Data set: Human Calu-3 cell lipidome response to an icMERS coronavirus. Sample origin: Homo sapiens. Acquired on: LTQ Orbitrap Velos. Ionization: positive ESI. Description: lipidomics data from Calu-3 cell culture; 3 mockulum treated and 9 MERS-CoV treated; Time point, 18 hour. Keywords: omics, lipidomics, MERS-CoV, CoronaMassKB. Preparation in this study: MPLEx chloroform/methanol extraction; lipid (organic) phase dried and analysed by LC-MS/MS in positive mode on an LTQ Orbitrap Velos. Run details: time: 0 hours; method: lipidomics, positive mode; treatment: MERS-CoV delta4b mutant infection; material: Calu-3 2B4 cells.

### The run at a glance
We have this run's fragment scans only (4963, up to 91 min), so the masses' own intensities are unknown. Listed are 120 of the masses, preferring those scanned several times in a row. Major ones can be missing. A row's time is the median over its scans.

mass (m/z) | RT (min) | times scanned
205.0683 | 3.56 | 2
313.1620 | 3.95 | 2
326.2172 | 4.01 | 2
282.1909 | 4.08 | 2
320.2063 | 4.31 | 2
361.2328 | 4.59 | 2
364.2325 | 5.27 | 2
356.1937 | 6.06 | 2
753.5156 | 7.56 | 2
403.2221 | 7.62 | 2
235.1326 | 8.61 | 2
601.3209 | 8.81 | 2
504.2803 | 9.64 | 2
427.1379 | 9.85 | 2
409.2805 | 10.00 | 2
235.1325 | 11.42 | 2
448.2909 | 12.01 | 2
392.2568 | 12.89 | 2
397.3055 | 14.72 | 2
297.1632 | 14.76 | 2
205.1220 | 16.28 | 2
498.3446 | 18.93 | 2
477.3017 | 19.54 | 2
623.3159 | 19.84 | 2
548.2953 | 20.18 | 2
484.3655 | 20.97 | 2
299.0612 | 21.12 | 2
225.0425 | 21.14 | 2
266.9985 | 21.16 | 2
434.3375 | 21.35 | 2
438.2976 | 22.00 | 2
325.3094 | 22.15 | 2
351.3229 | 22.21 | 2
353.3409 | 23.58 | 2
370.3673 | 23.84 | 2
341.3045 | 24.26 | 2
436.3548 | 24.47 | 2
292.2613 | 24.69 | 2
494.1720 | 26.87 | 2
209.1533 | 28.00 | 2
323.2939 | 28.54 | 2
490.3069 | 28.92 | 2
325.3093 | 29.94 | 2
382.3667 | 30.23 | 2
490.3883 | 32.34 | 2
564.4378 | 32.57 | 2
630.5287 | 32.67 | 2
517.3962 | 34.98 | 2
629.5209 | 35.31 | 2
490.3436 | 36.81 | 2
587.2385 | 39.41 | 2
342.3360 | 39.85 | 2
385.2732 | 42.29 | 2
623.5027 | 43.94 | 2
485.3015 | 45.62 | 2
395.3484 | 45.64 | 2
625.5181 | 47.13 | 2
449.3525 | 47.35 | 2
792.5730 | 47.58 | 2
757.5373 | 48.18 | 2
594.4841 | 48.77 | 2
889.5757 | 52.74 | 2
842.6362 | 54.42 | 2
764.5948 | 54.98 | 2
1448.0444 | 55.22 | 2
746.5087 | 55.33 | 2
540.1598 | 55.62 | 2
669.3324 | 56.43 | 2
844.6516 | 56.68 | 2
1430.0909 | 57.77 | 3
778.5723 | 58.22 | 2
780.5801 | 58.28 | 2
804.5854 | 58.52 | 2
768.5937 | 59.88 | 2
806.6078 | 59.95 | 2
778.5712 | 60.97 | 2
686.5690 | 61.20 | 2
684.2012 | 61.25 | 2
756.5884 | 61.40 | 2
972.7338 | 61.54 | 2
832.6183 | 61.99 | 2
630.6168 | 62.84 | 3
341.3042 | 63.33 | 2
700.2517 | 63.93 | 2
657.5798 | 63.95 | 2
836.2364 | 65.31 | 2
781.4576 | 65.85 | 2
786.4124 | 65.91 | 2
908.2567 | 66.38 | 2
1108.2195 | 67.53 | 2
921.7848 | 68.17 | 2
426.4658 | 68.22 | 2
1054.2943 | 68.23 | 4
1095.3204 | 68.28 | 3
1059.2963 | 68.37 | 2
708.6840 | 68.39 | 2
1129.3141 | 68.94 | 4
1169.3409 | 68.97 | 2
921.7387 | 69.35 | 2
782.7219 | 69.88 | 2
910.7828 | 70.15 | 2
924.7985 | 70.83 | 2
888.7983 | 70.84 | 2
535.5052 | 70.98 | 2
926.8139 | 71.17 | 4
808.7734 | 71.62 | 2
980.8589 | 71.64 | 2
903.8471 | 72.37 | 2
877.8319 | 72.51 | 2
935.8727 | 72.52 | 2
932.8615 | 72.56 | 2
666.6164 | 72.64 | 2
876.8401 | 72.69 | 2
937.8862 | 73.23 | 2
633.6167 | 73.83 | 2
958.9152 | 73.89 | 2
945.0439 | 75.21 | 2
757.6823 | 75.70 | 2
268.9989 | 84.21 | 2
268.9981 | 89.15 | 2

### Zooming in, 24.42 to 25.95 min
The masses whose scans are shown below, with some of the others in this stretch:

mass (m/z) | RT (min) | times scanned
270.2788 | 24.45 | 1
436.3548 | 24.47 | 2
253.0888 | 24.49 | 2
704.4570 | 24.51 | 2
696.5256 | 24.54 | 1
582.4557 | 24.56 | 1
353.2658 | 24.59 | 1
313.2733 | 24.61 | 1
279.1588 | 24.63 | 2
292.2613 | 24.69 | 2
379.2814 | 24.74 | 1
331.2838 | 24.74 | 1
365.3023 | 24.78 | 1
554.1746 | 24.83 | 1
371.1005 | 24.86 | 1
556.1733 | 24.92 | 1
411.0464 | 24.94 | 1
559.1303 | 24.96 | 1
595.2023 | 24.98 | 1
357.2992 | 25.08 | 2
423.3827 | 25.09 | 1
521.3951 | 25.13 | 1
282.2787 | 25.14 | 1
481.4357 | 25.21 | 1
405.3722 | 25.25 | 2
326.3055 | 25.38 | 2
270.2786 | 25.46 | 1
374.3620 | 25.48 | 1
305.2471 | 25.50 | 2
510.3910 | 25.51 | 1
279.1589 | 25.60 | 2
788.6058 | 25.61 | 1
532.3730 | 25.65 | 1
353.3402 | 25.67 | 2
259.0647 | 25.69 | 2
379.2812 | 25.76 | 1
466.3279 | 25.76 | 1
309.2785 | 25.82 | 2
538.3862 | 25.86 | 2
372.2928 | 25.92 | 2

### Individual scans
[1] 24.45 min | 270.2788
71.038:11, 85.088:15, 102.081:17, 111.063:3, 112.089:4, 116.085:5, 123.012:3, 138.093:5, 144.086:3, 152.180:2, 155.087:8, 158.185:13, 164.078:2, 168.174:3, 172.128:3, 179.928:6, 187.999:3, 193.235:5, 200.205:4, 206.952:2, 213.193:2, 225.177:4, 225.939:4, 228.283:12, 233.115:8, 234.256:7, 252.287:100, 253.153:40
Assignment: Ion formula probably C17H36NO+. This scan alone may not settle the call. Some main peaks are unassigned, so the spectrum may be mixed.

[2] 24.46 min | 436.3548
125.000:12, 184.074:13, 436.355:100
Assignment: Ion C23H51NO4P+, likely [M+H]+ of C23H50NO4P; structure open. Confidence 0.82.
Peak assignments: 125.000 C2H6O4P+ | 184.074 C5H15NO4P+ | 436.355 precursor
Possible structures (probability): 2-[hydroxy(octadecoxy)phosphoryl]oxyethyl-trimethylazanium, CCCCCCCCCCCCCCCCCCOP(=O)([O-])OCC[N+](C)(C)C as [M+H]+ (0.48) | CCCCCCCCCCCCCCCCC(C)OP(=O)(O)OCC[N+](C)(C)C as [M+H]+ (0.05) | other (0.47)

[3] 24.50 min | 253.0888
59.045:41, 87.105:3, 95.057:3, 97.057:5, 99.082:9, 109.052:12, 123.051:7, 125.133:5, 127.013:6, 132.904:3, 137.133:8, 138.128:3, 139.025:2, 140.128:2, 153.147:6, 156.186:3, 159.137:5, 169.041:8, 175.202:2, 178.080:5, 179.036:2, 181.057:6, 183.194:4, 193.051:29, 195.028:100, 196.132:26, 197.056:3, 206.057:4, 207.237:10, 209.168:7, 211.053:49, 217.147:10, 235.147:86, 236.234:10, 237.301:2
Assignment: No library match. Formula: undetermined.

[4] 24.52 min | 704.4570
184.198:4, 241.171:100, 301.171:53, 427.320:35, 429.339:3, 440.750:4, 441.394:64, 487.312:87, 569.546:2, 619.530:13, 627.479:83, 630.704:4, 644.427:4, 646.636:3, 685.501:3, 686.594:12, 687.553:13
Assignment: Ion formula probably C36H66NO12+. This scan alone may not settle the call. Some main peaks are unassigned, so the spectrum may be mixed.

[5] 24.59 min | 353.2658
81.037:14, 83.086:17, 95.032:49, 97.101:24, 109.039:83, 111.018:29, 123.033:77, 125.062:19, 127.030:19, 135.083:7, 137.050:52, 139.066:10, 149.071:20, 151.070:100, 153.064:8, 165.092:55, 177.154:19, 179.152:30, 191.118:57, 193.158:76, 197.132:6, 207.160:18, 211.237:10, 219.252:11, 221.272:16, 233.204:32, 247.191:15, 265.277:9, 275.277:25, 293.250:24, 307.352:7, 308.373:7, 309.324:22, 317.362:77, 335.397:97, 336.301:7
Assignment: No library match. Formula: undetermined. Fragments with one fitting formula: 97.101 C7H13+, 83.086 C6H11+.

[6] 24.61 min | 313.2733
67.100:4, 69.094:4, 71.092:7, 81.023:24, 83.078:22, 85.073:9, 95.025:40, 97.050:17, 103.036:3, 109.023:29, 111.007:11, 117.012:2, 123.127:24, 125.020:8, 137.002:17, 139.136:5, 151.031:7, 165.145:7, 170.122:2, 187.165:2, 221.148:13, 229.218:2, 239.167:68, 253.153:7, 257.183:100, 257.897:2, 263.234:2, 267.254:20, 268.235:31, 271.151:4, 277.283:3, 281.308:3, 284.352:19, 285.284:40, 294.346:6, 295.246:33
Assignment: Ion formula C19H37O3+; adduct and structure open. This scan alone may not settle the call. Some main peaks are unassigned, so the spectrum may be mixed.

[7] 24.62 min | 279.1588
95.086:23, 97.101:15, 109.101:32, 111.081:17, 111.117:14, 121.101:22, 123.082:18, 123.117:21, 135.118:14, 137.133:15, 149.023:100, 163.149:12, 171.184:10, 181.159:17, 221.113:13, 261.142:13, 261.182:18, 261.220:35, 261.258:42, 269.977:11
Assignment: Ion C16H23O4+, likely [M+H]+ of C16H22O4; structure open. Confidence 0.94. Class: Benzene and substituted derivatives.
Peak assignments: 95.086 C7H11+ loss of C9H12O4 | 97.101 C7H13+ loss of C9H10O4 | 109.101 C8H13+ loss of C8H10O4 | 111.081 C7H11O+ loss of C9H12O3 | 111.117 C8H15+ loss of C8H8O4 | 121.101 C9H13+ loss of C7H10O4 | 123.117 C9H15+ loss of C7H8O4 | 137.133 C10H17+ loss of C6H6O4 | 149.023 C8H5O3+ loss of C8H18O | 163.149 C12H19+ loss of C4H4O4 | 181.159 C12H21O+ loss of C4H2O3
Possible structures for C16H22O4 [M+H]+ (probability): Dibutyl phthalate, CCCCOC(=O)c1ccccc1C(=O)OCCCC (0.15) | Diisobutyl phthalate, CC(C)COC(=O)c1ccccc1C(=O)OCC(C)C (0.09) | MEHP, CCCCC(CC)COC(=O)c1ccccc1C(=O)O (0.05) | other (0.71)

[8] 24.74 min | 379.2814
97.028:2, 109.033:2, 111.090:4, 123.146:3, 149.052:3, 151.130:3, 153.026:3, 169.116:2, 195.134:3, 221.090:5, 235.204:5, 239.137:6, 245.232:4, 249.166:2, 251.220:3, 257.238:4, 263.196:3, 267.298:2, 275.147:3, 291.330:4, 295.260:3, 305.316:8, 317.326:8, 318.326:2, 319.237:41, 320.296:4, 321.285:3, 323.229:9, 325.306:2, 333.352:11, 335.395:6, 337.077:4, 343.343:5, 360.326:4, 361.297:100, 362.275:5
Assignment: Ion formula probably C21H40NaO4+. This ion alone may not settle the call. Some main peaks are unassigned, so the spectrum may be mixed.

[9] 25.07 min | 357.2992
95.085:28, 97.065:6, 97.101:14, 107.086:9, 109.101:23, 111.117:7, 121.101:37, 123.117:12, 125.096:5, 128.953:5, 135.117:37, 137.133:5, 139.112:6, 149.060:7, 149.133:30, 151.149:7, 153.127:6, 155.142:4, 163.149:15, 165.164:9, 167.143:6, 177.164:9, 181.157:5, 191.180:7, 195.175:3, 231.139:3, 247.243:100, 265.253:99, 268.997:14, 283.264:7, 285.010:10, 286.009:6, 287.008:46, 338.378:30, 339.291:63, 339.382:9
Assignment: Ion C21H41O4+, likely [M+H]+ of C21H40O4; structure open. Confidence 0.98. Class: Glycerolipids.
Peak assignments: 95.085 C7H11+ | 97.065 C6H9O+ | 97.101 C7H13+ | 107.086 C8H11+ | 109.101 C8H13+ | 111.117 C8H15+ | 121.101 C9H13+ | 123.117 C9H15+ | 125.096 C8H13O+ | 135.117 C10H15+ | 137.133 C10H17+ | 139.112 C9H15O+ | 149.133 C11H17+ | 151.149 C11H19+ | 153.127 C10H17O+ | 163.149 C12H19+ | 165.164 C12H21+ loss of C9H20O4 | 167.143 C11H19O+ loss of C10H22O3 | 177.164 C13H21+ | 191.180 C14H23+ | 247.243 C18H31+ | 265.253 C18H33O+ loss of C3H8O3 | 283.264 C18H35O2+ loss of C3H6O2 | 339.291 C21H39O3+ loss of H2O

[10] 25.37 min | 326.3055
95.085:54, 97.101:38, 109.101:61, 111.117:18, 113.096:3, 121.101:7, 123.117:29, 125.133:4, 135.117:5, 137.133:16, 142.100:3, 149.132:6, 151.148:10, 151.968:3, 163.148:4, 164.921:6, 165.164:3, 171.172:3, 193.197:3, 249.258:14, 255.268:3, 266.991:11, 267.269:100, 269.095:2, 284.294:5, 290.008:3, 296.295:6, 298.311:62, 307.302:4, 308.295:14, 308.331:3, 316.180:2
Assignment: Ion C20H40NO2+, likely [M+H]+ of C20H39NO2; structure open. Confidence 0.95.
Peak assignments: 95.085 C7H11+ | 97.101 C7H13+ | 109.101 C8H13+ | 111.117 C8H15+ | 121.101 C9H13+ | 123.117 C9H15+ | 135.117 C10H15+ | 137.133 C10H17+ loss of C10H23NO2 | 149.132 C11H17+ | 151.148 C11H19+ loss of C9H21NO2 | 163.148 C12H19+ | 249.258 C18H33+ loss of C2H7NO2 | 267.269 C18H35O+ loss of C2H5NO | 284.294 C18H38NO+ loss of C2H2O | 296.295 C19H38NO+ loss of CH2O | 298.311 C19H40NO+ loss of CO | 308.295 C20H38NO+ loss of H2O
Possible structures for C20H39NO2 [M+H]+ (probability): N-(2-oxoethyl)octadecanamide, CCCCCCCCCCCCCCCCCC(=O)NCC=O (0.36) | other (0.64)

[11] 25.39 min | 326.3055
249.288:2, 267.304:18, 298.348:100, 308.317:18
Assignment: Ion formula probably C20H40NO2+. Some main peaks are unassigned, so the spectrum may be mixed.

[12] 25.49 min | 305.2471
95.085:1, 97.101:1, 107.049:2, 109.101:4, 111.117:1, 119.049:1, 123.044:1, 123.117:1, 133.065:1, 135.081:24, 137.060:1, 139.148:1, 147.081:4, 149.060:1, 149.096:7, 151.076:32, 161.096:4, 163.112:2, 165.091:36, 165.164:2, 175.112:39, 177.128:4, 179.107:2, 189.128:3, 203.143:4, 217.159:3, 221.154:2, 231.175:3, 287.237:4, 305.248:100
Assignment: Ion formula C20H33O2+; adduct and structure open. Confidence 1.00.
Peak assignments: 107.049 C7H7O+ loss of C13H26O | 109.101 C8H13+ loss of C12H20O2 | 135.081 C9H11O+ loss of C11H22O | 147.081 C10H11O+ loss of C10H22O | 149.096 C10H13O+ loss of C10H20O | 151.076 C9H11O2+ loss of C11H22 | 161.096 C11H13O+ loss of C9H20O | 163.112 C11H15O+ loss of C9H18O | 165.091 C10H13O2+ loss of C10H20 | 165.164 C12H21+ loss of C8H12O2 | 175.112 C12H15O+ loss of C8H18O | 177.128 C12H17O+ loss of C8H16O | 189.128 C13H17O+ loss of C7H16O | 203.143 C14H19O+ loss of C6H14O | 217.159 C15H21O+ loss of C5H12O | 221.154 C14H21O2+ loss of C6H12 | 231.175 C16H23O+ loss of C4H10O | 287.237 C20H31O+ loss of H2O | 305.248 precursor

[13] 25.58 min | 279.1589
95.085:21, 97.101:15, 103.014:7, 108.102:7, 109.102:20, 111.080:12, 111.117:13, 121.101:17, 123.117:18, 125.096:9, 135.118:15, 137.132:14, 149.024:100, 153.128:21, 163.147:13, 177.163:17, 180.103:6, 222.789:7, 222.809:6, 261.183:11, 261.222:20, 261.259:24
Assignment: Ion C16H23O4+, likely [M+H]+ of C16H22O4; structure open. Confidence 0.96. Class: Benzene and substituted derivatives.
Peak assignments: 95.085 C7H11+ loss of C9H12O4 | 97.101 C7H13+ loss of C9H10O4 | 109.102 C8H13+ loss of C8H10O4 | 111.080 C7H11O+ loss of C9H12O3 | 111.117 C8H15+ loss of C8H8O4 | 121.101 C9H13+ loss of C7H10O4 | 123.117 C9H15+ loss of C7H8O4 | 125.096 C8H13O+ loss of C8H10O3 | 135.118 C10H15+ loss of C6H8O4 | 137.132 C10H17+ loss of C6H6O4 | 149.024 C8H5O3+ loss of C8H18O | 153.128 C10H17O+ loss of C6H6O3 | 177.163 C13H21+ loss of C3H2O4
Possible structures for C16H22O4 [M+H]+ (probability): Dibutyl phthalate, CCCCOC(=O)c1ccccc1C(=O)OCCCC (0.15) | Diisobutyl phthalate, CC(C)COC(=O)c1ccccc1C(=O)OCC(C)C (0.09) | MEHP, CCCCC(CC)COC(=O)c1ccccc1C(=O)O (0.05) | other (0.71)

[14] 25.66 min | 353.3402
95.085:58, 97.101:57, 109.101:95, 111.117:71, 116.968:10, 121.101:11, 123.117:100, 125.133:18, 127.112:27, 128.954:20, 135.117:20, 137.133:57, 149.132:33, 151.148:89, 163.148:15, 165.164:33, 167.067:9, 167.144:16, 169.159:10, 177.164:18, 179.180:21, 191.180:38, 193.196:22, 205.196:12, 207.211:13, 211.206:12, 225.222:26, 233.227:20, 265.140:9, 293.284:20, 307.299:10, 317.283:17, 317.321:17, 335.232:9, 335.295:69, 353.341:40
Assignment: Ion C23H45O2+, likely [M+H]+ of C23H44O2; structure open. Confidence 0.90.
Peak assignments: 95.085 C7H11+ | 97.101 C7H13+ | 109.101 C8H13+ | 111.117 C8H15+ | 121.101 C9H13+ | 123.117 C9H15+ | 125.133 C9H17+ | 127.112 C8H15O+ | 135.117 C10H15+ | 137.133 C10H17+ | 149.132 C11H17+ | 151.148 C11H19+ | 163.148 C12H19+ | 165.164 C12H21+ loss of C11H24O2 | 167.144 C11H19O+ loss of C12H26O | 169.159 C11H21O+ loss of C12H24O | 177.164 C13H21+ | 179.180 C13H23+ loss of C10H22O2 | 191.180 C14H23+ | 193.196 C14H25+ loss of C9H20O2 | 207.211 C15H27+ loss of C8H18O2 | 211.206 C14H27O+ loss of C9H18O | 225.222 C15H29O+ loss of C8H16O | 293.284 C20H37O+ loss of C3H8O | 307.299 C21H39O+ loss of C2H6O | 317.321 C23H41+ loss of 2 H2O | 353.341 precursor

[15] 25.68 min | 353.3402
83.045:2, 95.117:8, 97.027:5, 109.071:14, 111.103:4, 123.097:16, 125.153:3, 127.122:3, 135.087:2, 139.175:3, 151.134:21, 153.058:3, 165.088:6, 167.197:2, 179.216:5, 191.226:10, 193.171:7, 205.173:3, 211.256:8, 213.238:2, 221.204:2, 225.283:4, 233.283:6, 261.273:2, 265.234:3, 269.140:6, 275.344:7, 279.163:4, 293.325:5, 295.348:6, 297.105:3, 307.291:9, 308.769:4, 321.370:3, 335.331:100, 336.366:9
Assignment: Ion C23H45O2+, likely [M+H]+ of C23H44O2; structure open. Confidence 0.79.
Peak assignments: 335.331 C23H43O+ loss of H2O

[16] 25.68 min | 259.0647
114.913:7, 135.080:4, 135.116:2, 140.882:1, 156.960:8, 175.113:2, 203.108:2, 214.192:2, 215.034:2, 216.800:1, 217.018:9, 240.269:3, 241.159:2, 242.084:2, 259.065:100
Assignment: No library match. Formula: undetermined. Neutral losses: C3H6 to 217.018. Fragments with one fitting formula: 135.116 C10H15+.

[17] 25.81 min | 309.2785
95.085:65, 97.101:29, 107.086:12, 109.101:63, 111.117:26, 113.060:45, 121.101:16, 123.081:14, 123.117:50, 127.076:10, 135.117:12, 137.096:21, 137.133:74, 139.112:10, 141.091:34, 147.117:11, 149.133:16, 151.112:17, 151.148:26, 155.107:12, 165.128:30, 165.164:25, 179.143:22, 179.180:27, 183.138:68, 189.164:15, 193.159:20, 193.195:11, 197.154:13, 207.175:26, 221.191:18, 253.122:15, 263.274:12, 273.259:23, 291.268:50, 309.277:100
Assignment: Ion formula C20H37O2+; adduct and structure open. Confidence 1.00.
Peak assignments: 95.085 C7H11+ | 97.101 C7H13+ | 107.086 C8H11+ | 109.101 C8H13+ | 111.117 C8H15+ loss of C12H22O2 | 113.060 C6H9O2+ loss of C14H28 | 121.101 C9H13+ loss of C11H24O2 | 123.081 C8H11O+ loss of C12H26O | 123.117 C9H15+ loss of C11H22O2 | 127.076 C7H11O2+ loss of C13H26 | 135.117 C10H15+ loss of C10H22O2 | 137.096 C9H13O+ loss of C11H24O | 137.133 C10H17+ loss of C10H20O2 | 139.112 C9H15O+ loss of C11H22O | 141.091 C8H13O2+ loss of C12H24 | 147.117 C11H15+ | 149.133 C11H17+ loss of C9H20O2 | 151.112 C10H15O+ loss of C10H22O | 151.148 C11H19+ loss of C9H18O2 | 155.107 C9H15O2+ loss of C11H22 | 165.128 C11H17O+ loss of C9H20O | 165.164 C12H21+ loss of C8H16O2 | 179.143 C12H19O+ loss of C8H18O | 179.180 C13H23+ loss of C7H14O2 | 183.138 C11H19O2+ loss of C9H18 | 193.159 C13H21O+ loss of C7H16O | 193.195 C14H25+ loss of C6H12O2 | 197.154 C12H21O2+ loss of C8H16 | 207.175 C14H23O+ loss of C6H14O | 221.191 C15H25O+ loss of C5H12O | 263.274 C19H35+ loss of CH2O2 | 273.259 C20H33+ loss of 2 H2O | 291.268 C20H35O+ loss of H2O | 309.277 precursor

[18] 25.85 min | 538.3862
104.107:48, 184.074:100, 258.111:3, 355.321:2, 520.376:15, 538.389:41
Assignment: Lipid: LPC 19:0 (C27H56NO7P, [M+H]+). The spectrum gives chain length, not branching or attachment site.
Peak assignments: 104.107 C5H14NO+ | 184.074 C5H15NO4P+ | 520.376 C27H55NO6P+ loss of H2O | 538.389 precursor

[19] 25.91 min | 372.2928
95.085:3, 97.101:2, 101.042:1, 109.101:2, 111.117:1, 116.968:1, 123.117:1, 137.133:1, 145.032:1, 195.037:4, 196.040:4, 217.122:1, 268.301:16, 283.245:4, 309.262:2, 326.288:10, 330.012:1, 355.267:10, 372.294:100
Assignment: Ion C21H42NO2S+, likely [M+H]+ of C21H41NO2S; structure open. Confidence 0.98. Class: Carboxylic acids and derivatives.
Peak assignments: 95.085 C7H11+ | 97.101 C7H13+ | 101.042 C5H9S+ | 109.101 C8H13+ | 111.117 C8H15+ | 123.117 C9H15+ | 137.133 C10H17+ | 145.032 C6H9O2S+ | 268.301 C18H38N+ loss of C3H4O2S | 283.245 C18H35S+ loss of C3H7NO2 | 309.262 C20H37S+ loss of CH5NO2 | 326.288 C20H40NS+ loss of CH2O2 | 355.267 C21H39O2S+ loss of NH3 | 372.294 precursor
Possible structures for C21H41NO2S [M+H]+ (probability): CCCCCCCCCCCCCCCCCC1NC(C(=O)O)CS1 (in silico) (0.22) | other (0.78)

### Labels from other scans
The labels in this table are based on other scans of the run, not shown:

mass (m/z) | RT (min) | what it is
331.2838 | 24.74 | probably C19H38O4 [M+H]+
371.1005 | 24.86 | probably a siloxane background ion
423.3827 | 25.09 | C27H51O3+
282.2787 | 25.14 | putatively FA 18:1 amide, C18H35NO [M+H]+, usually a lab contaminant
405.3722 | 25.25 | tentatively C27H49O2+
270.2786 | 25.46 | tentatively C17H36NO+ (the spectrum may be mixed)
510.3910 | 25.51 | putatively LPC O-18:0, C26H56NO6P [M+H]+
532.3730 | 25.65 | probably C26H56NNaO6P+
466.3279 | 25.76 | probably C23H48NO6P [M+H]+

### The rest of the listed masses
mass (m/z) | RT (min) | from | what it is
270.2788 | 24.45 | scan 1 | tentatively C17H36NO+ (the spectrum may be mixed)
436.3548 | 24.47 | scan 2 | probably C23H50NO4P [M+H]+
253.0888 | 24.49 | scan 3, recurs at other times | unlabelled (perhaps background, or a peak's tail)
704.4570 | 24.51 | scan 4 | tentatively C36H66NO12+ (the spectrum may be mixed)
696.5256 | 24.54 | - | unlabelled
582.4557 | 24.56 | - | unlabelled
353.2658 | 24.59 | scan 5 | unlabelled
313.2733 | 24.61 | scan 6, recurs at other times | probably C19H37O3+ (the spectrum may be mixed) (perhaps background, or a peak's tail)
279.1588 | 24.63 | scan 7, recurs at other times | probably C16H22O4 [M+H]+ (perhaps background, or a peak's tail)
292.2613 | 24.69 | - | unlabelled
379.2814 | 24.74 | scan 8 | tentatively C21H40NaO4+ (the spectrum may be mixed)
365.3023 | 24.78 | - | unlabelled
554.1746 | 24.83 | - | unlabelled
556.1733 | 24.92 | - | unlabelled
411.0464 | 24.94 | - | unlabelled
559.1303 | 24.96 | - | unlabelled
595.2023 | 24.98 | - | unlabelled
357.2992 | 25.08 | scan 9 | probably C21H40O4 [M+H]+
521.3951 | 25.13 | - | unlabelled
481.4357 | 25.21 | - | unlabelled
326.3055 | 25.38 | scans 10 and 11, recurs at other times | probably C20H39NO2 [M+H]+ (perhaps background, or a peak's tail)
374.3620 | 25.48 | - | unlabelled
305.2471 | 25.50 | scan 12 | C20H33O2+
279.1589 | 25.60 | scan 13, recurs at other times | probably C16H22O4 [M+H]+ (perhaps background, or a peak's tail)
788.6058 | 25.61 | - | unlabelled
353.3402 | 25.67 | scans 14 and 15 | probably C23H44O2 [M+H]+
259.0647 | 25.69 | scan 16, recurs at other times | unlabelled (perhaps background, or a peak's tail)
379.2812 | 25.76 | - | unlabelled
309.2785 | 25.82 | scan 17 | C20H37O2+
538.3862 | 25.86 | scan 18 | LPC 19:0, C27H56NO7P [M+H]+
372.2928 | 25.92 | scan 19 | probably C21H41NO2S [M+H]+